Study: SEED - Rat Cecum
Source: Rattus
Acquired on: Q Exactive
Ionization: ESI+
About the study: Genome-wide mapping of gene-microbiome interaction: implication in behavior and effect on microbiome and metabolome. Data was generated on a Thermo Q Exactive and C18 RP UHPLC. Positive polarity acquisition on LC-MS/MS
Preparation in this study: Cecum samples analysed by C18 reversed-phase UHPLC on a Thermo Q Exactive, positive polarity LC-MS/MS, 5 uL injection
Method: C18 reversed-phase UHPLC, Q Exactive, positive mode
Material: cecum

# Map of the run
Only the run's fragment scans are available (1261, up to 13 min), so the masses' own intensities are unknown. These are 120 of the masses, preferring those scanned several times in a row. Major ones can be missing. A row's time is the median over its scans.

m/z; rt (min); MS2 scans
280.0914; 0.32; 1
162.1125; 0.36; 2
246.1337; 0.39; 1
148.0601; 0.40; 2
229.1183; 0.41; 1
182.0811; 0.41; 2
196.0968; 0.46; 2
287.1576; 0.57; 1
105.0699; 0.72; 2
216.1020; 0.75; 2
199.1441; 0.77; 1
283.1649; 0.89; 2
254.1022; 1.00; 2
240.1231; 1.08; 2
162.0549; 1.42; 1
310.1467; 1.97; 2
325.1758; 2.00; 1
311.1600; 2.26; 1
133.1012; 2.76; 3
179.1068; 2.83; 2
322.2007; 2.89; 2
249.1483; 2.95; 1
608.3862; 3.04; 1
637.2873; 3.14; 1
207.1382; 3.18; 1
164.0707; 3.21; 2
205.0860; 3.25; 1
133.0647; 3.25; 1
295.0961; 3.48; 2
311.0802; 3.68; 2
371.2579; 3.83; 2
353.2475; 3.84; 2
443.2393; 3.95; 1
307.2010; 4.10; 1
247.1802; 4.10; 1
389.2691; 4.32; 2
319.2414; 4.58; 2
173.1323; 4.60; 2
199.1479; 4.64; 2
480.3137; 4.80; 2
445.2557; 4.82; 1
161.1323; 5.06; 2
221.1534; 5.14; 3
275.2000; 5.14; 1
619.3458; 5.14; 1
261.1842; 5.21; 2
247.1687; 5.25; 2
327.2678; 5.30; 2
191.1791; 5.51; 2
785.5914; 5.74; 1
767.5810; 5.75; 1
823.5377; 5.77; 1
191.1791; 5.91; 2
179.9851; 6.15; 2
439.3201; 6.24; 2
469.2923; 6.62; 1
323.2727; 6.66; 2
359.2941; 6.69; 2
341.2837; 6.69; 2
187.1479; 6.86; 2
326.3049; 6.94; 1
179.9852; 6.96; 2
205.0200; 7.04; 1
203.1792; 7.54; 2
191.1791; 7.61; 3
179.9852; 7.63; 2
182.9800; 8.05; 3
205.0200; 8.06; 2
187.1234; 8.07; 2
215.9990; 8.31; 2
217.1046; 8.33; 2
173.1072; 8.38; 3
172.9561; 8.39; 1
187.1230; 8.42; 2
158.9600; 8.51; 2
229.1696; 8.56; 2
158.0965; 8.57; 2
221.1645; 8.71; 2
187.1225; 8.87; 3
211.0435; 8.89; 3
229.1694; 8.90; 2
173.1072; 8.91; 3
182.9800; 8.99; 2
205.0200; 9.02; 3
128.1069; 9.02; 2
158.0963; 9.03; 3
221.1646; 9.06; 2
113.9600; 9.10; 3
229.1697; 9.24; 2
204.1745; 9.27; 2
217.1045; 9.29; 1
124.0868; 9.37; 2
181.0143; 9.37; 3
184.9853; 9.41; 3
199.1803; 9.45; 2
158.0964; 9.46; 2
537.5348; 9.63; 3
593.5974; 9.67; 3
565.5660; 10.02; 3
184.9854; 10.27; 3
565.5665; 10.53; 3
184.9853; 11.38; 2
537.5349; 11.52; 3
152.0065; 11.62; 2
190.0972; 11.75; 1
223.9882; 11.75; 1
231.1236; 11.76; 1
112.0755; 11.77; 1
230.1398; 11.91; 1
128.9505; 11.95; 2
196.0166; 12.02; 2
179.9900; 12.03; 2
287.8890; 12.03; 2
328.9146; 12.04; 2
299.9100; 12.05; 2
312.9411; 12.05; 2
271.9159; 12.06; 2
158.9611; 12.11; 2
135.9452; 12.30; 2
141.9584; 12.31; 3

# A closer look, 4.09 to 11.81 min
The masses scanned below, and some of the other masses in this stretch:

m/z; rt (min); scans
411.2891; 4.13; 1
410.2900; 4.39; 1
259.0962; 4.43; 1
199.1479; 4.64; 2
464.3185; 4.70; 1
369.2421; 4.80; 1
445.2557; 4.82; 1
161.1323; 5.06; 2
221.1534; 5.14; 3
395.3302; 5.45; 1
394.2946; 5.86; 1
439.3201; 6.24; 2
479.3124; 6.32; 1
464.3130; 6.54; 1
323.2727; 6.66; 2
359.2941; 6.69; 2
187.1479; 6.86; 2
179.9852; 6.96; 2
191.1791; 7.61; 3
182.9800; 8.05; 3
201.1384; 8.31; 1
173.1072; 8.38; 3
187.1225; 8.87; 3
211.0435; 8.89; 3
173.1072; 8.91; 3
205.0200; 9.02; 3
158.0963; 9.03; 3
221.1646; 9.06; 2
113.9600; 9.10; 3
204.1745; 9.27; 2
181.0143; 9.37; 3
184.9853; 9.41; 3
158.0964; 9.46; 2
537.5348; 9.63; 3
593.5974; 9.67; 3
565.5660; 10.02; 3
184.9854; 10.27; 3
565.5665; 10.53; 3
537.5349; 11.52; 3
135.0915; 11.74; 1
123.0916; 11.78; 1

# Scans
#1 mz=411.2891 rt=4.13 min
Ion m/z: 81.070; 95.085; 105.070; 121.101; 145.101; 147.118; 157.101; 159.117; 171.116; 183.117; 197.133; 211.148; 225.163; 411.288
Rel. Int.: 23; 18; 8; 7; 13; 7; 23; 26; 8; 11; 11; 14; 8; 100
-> The ion is C27H39O3+. Class: Steroids and steroid derivatives.
Peak formulas, by exact mass:
- 81.070: C6H9+
- 95.085: C7H11+
- 105.070: C8H9+
- 121.101: C9H13+
- 145.101: C11H13+
- 157.101: C12H13+
- 159.117: C12H15+
- 171.116: C13H15+
- 183.117: C14H15+
- 197.133: C15H17+
- 211.148: C16H19+
- 225.163: C17H21+
- 411.288: C27H39O3+ precursor

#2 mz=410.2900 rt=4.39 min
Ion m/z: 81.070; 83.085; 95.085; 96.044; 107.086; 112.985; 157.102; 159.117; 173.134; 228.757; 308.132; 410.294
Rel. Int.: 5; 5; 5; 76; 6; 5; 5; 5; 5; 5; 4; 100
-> Candidate ion formulas, none certain: C23H40NO5+, score 0.85. If C23H40NO5+: fragment formulas: 159.117 C12H15+, 157.102 C12H13+, 107.086 C8H11+, 96.044 C5H6NO+, 95.085 C7H11+, 83.085 C6H11+, 81.070 C6H9+.

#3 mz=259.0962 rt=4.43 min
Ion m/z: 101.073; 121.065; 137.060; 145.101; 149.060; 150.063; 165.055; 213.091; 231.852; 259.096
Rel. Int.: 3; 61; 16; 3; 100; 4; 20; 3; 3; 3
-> The ion is C15H15O4+. Class: Stilbenes.
Peak formulas, by exact mass:
- 121.065: C8H9O+
- 137.060: C8H9O2+
- 149.060: C9H9O2+
- 165.055: C9H9O3+ (C6H6O lost)
- 259.096: C15H15O4+ precursor

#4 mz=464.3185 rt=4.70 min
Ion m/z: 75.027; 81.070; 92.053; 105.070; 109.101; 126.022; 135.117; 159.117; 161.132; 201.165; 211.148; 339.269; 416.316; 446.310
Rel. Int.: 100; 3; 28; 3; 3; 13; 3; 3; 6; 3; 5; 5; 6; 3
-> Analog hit: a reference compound | CSCCNC1CCC2(C)C(C1)CC(O)C1C2CC(O)C2(C)C(C(C)CCC(=O)O)CCC12 | [M+H]+ | delta -18.0106 | -H2O. (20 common, 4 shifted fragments) Ion formula C27H46NO3S+. Treat the relationship as a lead only.
Peak formulas, by exact mass:
- 75.027: C3H7S+
- 81.070: C6H9+
- 92.053: C3H10NS+
- 105.070: C8H9+
- 109.101: C8H13+
- 135.117: C10H15+
- 159.117: C12H15+
- 161.132: C12H17+
- 201.165: C15H21+
- 211.148: C16H19+
- 446.310: C27H44NO2S+ (H2O lost)

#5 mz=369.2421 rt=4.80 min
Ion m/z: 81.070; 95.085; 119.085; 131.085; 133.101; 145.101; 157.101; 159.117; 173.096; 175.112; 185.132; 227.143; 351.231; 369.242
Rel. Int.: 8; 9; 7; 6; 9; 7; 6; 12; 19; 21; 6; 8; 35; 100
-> The ion is C24H33O3+. Class: Steroids and steroid derivatives.
Peak formulas, by exact mass:
- 81.070: C6H9+
- 95.085: C7H11+
- 119.085: C9H11+
- 131.085: C10H11+
- 133.101: C10H13+
- 145.101: C11H13+
- 157.101: C12H13+
- 159.117: C12H15+
- 173.096: C12H13O+
- 175.112: C12H15O+
- 185.132: C14H17+
- 227.143: C16H19O+
- 351.231: C24H31O2+ (H2O lost)
- 369.242: C24H33O3+ precursor

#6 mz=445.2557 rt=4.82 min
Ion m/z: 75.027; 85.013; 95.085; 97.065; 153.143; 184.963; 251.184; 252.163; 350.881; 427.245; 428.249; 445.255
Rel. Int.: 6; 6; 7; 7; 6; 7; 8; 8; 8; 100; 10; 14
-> Likely formula C24H38O6 ([M+Na]+, ion C24H38NaO6+).
Peak formulas, by exact mass:
- 95.085: C7H11+
- 97.065: C6H9O+
- 427.245: C24H36NaO5+ (H2O lost)
- 445.255: C24H38NaO6+ precursor

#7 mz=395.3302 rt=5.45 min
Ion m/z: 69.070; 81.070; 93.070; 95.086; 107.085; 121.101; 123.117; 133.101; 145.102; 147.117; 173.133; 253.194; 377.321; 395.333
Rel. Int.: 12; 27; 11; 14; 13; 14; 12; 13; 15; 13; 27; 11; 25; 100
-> The ion is C28H43O+. Class: Steroids and steroid derivatives.
Peak formulas, by exact mass:
- 69.070: C5H9+
- 81.070: C6H9+
- 93.070: C7H9+
- 95.086: C7H11+
- 107.085: C8H11+
- 121.101: C9H13+
- 123.117: C9H15+
- 133.101: C10H13+
- 145.102: C11H13+
- 147.117: C11H15+
- 173.133: C13H17+
- 253.194: C19H25+
- 377.321: C28H41+ (H2O lost)
- 395.333: C28H43O+ precursor

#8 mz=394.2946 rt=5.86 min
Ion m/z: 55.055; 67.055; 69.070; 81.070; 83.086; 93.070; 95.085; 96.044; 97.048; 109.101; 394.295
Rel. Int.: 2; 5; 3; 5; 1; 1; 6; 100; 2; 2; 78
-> Ion formula probably C23H40NO4+. This ion alone may not settle the call.
Peak formulas, by exact mass:
- 67.055: C5H7+
- 81.070: C6H9+
- 95.085: C7H11+
- 96.044: C5H6NO+
- 394.295: C23H40NO4+ precursor

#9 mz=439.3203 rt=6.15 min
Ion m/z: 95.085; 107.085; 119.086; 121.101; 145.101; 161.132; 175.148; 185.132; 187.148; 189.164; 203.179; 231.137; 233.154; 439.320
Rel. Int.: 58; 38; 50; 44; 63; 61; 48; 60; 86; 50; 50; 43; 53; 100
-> The ion is C29H43O3+.
Peak formulas, by exact mass:
- 95.085: C7H11+
- 107.085: C8H11+
- 119.086: C9H11+
- 121.101: C9H13+
- 145.101: C11H13+
- 161.132: C12H17+
- 175.148: C13H19+
- 185.132: C14H17+
- 187.148: C14H19+
- 189.164: C14H21+
- 203.179: C15H23+
- 231.137: C15H19O2+
- 233.154: C15H21O2+
- 439.320: C29H43O3+ precursor

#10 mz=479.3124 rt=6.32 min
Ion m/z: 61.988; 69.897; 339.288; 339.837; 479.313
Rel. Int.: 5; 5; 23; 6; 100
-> The ion is C24H48O7P+. This ion alone may not settle the call.
Peak formulas, by exact mass:
- 339.288: C21H39O3+
- 479.313: C24H48O7P+ precursor

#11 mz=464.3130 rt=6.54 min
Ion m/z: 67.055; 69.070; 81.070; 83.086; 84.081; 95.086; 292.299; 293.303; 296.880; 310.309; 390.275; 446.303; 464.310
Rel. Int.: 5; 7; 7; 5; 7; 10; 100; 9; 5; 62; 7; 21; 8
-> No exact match. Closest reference: LPE O-16:1 ([M+H]+ 438.2979), shifted by +26.0157 (+C2H2). 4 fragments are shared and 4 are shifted. That gives C23H46NO6P ([M+H]+). Most simply C2H2 more (two carbons and a double bond), position undetermined. The formula is firmer than the structure.
Peak formulas, by exact mass:
- 81.070: C6H9+
- 83.086: C6H11+
- 84.081: C5H10N+
- 95.086: C7H11+
- 292.299: C20H38N+
- 310.309: C20H40NO+
- 446.303: C23H45NO5P+ (H2O lost)
- 464.310: C23H47NO6P+ precursor

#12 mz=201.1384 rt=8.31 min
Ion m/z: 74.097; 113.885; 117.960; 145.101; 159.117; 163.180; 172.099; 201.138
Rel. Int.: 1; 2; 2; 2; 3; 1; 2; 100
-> The ion is C13H17N2+.
Peak formulas, by exact mass:
- 74.097: C4H12N+
- 145.101: C11H13+ (C2H4N2 lost)
- 159.117: C12H15+ (CH2N2 lost)
- 172.099: C11H12N2+•
- 201.138: C13H17N2+ precursor

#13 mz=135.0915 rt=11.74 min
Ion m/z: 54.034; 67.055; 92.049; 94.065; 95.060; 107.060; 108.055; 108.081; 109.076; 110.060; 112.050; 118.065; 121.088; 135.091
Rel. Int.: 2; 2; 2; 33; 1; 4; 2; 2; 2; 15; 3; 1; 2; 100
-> The ion is C8H11N2+.
Peak formulas, by exact mass:
- 54.034: C3H4N+ (C5H7N lost)
- 67.055: C5H7+ (C3H4N2 lost)
- 92.049: C6H6N+ (C2H5N lost)
- 94.065: C6H8N+ (C2H3N lost)
- 95.060: C5H7N2+ (C3H4 lost)
- 107.060: C6H7N2+ (C2H4 lost)
- 108.081: C7H10N+ (HCN lost)
- 109.076: C6H9N2+ (C2H2 lost)
- 118.065: C8H8N+ (NH3 lost)
- 135.091: C8H11N2+ precursor

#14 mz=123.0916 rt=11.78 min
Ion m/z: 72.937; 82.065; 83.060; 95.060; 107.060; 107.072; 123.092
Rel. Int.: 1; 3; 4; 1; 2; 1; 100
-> The ion is C7H11N2+.
Peak formulas, by exact mass:
- 82.065: C5H8N+ (C2H3N lost)
- 83.060: C4H7N2+ (C3H4 lost)
- 95.060: C5H7N2+ (C2H4 lost)
- 107.060: C6H7N2+ (CH4 lost)
- 107.072: C7H9N+•
- 123.092: C7H11N2+ precursor

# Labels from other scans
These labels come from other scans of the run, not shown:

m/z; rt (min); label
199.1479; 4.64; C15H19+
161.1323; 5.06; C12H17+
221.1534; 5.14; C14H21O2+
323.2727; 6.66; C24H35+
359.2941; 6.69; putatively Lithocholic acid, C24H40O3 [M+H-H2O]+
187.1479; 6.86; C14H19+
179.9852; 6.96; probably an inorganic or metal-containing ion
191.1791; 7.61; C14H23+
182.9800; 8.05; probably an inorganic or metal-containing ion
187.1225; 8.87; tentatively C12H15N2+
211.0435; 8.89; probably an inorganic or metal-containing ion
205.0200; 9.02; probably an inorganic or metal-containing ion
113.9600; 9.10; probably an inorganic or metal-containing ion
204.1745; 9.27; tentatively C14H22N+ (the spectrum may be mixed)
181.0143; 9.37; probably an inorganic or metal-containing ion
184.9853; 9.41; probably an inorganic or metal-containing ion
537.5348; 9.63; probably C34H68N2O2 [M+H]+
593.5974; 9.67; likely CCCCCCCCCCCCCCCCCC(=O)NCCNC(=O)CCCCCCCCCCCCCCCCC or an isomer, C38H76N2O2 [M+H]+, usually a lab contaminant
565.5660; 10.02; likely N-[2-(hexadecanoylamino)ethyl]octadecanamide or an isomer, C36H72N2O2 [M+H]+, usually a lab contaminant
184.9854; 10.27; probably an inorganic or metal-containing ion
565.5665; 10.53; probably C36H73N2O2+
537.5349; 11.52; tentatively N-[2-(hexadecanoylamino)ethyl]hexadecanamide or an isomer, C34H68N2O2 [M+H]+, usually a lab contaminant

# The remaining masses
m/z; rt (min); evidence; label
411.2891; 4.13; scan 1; C27H39O3+
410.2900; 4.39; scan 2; unknown
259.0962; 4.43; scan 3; C15H15O4+
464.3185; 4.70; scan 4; C27H46NO3S+
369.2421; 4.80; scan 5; C24H33O3+
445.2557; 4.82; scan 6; probably C24H38O6 [M+Na]+
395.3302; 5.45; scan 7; C28H43O+
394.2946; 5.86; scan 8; tentatively C23H40NO4+
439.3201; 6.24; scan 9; C29H43O3+
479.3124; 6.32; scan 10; probably C24H48O7P+
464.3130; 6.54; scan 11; probably C23H46NO6P [M+H]+
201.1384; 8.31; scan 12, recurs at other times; C13H17N2+ (perhaps background, or a peak's tail)
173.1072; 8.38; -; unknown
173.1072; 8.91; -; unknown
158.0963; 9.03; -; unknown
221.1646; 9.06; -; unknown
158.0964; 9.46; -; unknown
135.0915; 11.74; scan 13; C8H11N2+
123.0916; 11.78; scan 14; C7H11N2+